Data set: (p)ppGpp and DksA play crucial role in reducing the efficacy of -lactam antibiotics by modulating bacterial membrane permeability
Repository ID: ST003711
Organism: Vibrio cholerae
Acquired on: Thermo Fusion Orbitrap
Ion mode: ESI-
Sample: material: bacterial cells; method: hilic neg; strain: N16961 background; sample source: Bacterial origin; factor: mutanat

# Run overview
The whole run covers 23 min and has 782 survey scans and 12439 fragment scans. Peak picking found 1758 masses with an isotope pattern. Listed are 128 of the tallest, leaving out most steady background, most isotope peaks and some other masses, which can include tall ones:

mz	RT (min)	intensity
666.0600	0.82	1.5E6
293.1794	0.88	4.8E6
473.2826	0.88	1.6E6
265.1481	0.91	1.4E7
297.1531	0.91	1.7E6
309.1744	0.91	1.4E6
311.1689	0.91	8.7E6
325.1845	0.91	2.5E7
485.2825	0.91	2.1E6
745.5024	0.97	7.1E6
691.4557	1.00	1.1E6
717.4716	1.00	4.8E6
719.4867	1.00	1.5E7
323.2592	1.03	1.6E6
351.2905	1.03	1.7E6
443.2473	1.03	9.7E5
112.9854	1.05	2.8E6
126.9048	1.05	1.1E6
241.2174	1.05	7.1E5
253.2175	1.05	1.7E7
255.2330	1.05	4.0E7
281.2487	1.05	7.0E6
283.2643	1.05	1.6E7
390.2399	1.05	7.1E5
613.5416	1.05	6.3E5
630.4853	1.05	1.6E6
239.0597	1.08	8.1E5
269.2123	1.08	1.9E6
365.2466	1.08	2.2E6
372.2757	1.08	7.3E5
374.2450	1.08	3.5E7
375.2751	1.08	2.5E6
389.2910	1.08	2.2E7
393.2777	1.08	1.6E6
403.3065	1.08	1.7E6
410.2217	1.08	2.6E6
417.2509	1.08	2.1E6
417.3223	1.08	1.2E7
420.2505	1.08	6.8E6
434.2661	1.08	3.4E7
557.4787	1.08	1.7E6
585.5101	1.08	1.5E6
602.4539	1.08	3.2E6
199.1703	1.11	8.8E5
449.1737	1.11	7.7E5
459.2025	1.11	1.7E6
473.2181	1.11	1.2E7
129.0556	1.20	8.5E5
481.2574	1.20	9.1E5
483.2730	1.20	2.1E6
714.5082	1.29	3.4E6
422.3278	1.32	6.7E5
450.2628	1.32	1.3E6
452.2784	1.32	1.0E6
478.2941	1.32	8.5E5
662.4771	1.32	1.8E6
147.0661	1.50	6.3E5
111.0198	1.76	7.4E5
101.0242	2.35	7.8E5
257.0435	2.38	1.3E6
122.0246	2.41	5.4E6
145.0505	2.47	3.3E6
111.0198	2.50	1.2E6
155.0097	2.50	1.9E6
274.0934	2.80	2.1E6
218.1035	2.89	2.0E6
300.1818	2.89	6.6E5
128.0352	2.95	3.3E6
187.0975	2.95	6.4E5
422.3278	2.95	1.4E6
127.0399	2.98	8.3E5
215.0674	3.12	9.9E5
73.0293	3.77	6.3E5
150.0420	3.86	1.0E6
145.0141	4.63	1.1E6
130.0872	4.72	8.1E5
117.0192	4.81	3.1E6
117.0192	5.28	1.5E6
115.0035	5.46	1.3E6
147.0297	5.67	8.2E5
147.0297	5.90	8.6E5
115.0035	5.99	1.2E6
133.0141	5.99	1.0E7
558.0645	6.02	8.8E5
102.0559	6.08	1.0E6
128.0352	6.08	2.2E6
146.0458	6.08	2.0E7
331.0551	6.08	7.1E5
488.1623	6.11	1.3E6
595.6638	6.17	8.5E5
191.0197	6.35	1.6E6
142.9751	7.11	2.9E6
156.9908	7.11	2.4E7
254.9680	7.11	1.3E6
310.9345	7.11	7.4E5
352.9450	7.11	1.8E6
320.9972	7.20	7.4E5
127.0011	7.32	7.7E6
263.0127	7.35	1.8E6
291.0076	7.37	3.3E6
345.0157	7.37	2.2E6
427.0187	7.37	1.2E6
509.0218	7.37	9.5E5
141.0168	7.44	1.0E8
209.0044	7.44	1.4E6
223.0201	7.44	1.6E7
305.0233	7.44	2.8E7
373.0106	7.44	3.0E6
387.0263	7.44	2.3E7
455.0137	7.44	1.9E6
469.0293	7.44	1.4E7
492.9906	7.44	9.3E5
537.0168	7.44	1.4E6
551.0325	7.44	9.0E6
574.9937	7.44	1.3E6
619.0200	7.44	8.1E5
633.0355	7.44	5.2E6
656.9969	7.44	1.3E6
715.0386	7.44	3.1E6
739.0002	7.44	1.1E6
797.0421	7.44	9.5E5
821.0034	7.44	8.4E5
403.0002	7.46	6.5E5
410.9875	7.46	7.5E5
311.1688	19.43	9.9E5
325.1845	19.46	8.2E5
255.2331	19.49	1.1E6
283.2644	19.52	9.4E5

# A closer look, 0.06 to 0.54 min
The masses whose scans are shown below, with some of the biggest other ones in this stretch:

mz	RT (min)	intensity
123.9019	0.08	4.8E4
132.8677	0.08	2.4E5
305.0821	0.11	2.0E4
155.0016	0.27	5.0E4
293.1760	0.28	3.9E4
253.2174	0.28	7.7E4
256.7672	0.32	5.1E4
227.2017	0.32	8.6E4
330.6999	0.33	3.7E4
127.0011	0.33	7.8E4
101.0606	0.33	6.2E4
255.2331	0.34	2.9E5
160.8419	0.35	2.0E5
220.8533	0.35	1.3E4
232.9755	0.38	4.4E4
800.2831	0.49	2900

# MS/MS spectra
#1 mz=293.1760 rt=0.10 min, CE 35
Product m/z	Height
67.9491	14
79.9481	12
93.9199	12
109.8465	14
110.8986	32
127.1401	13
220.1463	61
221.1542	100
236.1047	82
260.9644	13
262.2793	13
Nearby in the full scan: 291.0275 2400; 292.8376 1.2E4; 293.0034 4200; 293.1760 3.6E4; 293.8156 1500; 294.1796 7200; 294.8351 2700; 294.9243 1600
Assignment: Composition C17H25O4-; not identified further. This scan alone may not settle the call. Estimated probability 0.98.
Fragment ions:
220.1463 C14H20O2-•
221.1542 C14H21O2- loss of C3H4O2
236.1047 C13H16O4-•

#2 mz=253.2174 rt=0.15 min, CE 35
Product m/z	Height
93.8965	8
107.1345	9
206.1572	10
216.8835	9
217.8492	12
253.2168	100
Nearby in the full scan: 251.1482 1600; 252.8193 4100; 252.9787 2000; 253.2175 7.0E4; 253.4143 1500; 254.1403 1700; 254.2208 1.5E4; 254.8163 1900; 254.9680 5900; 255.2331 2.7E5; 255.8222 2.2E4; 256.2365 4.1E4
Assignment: Best ion formula, uncertain: C16H29O2-.

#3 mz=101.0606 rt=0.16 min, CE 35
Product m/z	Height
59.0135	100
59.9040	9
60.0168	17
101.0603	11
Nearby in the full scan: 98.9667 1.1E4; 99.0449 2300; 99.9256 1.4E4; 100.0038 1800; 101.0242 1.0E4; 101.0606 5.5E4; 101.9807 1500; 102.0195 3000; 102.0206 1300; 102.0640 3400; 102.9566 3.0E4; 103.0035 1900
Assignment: Best ion formula, uncertain: C5H9O2-. Estimated probability 0.85.
Fragment ions:
59.0135 C2H3O2- loss of C3H6
101.0603 C5H9O2- precursor

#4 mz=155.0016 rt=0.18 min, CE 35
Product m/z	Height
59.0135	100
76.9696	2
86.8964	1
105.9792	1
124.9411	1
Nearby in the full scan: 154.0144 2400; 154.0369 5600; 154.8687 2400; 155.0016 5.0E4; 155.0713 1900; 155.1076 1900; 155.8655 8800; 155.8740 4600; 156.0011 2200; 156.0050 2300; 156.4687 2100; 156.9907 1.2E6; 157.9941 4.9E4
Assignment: Ranked ion formulas (unconfirmed): C3H7O5S- 0.52. The first would be C3H8O5S as [M-H]-. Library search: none.

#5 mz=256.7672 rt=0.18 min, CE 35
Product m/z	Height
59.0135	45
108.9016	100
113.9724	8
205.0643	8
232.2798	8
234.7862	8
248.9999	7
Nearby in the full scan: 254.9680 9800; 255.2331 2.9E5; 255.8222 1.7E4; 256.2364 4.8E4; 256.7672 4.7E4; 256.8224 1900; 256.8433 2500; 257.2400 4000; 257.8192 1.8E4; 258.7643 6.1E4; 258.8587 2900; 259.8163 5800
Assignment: Likely inorganic or metal-containing ion. This scan alone may not settle the call. Estimated probability 0.78. The spectrum may be mixed.

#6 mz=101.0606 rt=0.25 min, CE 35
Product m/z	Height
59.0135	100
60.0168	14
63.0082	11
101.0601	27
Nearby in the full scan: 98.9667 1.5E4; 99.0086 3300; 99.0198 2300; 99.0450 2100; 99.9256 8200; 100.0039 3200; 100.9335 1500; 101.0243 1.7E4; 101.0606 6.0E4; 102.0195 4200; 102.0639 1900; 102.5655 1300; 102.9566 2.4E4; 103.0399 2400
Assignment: C5H9O2-; most likely C5H10O2 as [M-H]-. No structure assigned. This scan alone may not settle the call. Estimated probability 0.77.
Fragment ions:
59.0135 C2H3O2- loss of C3H6
101.0601 C5H9O2- precursor

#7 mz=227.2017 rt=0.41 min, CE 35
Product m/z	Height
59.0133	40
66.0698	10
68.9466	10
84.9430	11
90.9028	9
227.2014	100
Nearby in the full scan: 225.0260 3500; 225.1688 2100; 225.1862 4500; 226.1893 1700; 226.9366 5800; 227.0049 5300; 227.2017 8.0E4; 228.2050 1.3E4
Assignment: C14H27O2-; most likely C14H28O2 as [M-H]-. No structure assigned.

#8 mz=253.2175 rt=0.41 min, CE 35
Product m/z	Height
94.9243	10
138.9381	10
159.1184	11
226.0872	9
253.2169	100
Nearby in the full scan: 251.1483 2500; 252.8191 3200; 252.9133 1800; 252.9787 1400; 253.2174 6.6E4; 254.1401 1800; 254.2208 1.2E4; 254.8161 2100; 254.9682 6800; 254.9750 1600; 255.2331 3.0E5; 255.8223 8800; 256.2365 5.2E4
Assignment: Best ion formula, uncertain: C16H29O2-.

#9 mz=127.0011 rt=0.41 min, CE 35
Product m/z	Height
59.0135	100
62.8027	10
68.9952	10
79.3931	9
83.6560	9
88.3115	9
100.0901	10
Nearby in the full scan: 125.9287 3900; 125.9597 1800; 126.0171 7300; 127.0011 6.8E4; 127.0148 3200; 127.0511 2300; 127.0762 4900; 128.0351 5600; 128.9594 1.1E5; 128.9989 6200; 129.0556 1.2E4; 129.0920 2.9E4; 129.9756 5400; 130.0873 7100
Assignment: Best ion formula, uncertain: C3H2F3O2-. Some main peaks are unassigned, so the spectrum may be mixed.

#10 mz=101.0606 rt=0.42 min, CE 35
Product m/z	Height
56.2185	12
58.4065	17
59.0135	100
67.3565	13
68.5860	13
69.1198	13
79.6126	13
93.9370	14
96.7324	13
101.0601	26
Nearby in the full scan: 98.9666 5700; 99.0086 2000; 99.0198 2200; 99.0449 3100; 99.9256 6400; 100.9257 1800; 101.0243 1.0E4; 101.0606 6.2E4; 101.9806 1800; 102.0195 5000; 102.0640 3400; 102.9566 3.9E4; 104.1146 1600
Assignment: Composition C5H9O2-; not identified further. This scan alone may not settle the call.

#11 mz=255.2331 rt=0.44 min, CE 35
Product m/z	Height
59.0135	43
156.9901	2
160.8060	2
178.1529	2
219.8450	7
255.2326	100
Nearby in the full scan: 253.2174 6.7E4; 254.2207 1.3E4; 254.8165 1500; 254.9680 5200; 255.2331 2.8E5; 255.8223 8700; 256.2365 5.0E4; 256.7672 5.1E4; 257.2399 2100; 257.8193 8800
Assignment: Tentatively Palmitic acid, CCCCCCCCCCCCCCCC(=O)O or a related isomer (C16H32O2, [M-H]-). Estimated probability 0.54.
Fragment ions:
59.0135 C2H3O2-
255.2326 C16H31O2- precursor
Structure candidates for C16H32O2 [M-H]-, most likely first:
Palmitic acid, CCCCCCCCCCCCCCCC(=O)O 0.27
other 0.73

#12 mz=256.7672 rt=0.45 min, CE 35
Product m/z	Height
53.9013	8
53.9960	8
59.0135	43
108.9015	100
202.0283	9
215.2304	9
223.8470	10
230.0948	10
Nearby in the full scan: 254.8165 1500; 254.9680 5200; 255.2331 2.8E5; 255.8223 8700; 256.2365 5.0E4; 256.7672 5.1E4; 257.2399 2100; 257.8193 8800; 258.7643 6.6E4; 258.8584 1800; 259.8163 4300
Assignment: Likely inorganic or metal-containing ion. This scan alone may not settle the call. Estimated probability 0.78. The spectrum may be mixed.

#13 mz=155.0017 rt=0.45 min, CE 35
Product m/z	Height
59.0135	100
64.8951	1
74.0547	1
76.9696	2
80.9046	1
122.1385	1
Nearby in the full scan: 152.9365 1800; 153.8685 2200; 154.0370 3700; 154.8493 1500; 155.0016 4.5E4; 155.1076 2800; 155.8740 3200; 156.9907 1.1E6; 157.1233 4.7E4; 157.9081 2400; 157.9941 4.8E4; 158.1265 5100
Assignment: Ranked ion formulas (unconfirmed): C3H7O5S- 0.56. The first would be C3H8O5S as [M-H]-. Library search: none.

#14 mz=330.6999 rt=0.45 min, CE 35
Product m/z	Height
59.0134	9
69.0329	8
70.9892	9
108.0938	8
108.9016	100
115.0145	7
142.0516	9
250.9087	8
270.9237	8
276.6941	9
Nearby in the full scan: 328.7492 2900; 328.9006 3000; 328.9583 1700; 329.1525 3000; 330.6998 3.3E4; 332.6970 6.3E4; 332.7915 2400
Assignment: Likely inorganic or metal-containing ion. This scan alone may not settle the call. Estimated probability 0.78.

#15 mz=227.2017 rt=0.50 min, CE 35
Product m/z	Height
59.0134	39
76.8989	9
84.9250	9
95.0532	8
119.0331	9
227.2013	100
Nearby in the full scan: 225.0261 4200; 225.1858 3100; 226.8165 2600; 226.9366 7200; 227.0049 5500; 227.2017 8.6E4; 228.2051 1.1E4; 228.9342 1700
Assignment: C14H27O2-; most likely C14H28O2 as [M-H]-. No structure assigned. Estimated probability 0.73.
Fragment ions:
59.0134 C2H3O2-
227.2013 C14H27O2- precursor
Structure candidates for C14H28O2 [M-H]-, most likely first:
Dodecyl acetate, CCCCCCCCCCCCOC(C)=O 0.25
dodecan-6-yl acetate, CCCCCCC(CCCCC)OC(C)=O 0.04
10-methylundecyl acetate, CC(=O)OCCCCCCCCCC(C)C 0.03
other 0.68

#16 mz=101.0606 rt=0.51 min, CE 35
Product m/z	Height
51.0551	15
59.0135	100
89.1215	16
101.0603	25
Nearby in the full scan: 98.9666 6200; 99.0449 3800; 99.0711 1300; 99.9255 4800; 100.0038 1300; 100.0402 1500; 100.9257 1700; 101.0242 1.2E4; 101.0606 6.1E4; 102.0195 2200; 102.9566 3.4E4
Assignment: C5H9O2-; most likely C5H10O2 as [M-H]-. No structure assigned. Estimated probability 0.76.
Fragment ions:
59.0135 C2H3O2- loss of C3H6
101.0603 C5H9O2- precursor

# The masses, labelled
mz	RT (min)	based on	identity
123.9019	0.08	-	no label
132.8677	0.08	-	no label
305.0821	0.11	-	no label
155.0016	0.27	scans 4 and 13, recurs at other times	no label (perhaps background, or a peak's tail)
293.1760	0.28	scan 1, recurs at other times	probably C17H25O4- (perhaps background, or a peak's tail)
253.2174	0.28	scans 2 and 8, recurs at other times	tentatively C16H29O2- (perhaps background, or a peak's tail)
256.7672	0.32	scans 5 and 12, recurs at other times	probably an inorganic or metal-containing ion (perhaps background, or a peak's tail)
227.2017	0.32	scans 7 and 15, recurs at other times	probably C14H28O2 [M-H]- (perhaps background, or a peak's tail)
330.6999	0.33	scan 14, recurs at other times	probably an inorganic or metal-containing ion (perhaps background, or a peak's tail)
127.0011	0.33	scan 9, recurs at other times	tentatively C3H2F3O2- (the spectrum may be mixed) (perhaps background, or a peak's tail)
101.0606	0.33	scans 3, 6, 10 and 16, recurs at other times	probably C5H10O2 [M-H]- (perhaps background, or a peak's tail)
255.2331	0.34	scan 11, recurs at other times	tentatively Palmitic acid or an isomer, C16H32O2 [M-H]- (perhaps background, or a peak's tail)
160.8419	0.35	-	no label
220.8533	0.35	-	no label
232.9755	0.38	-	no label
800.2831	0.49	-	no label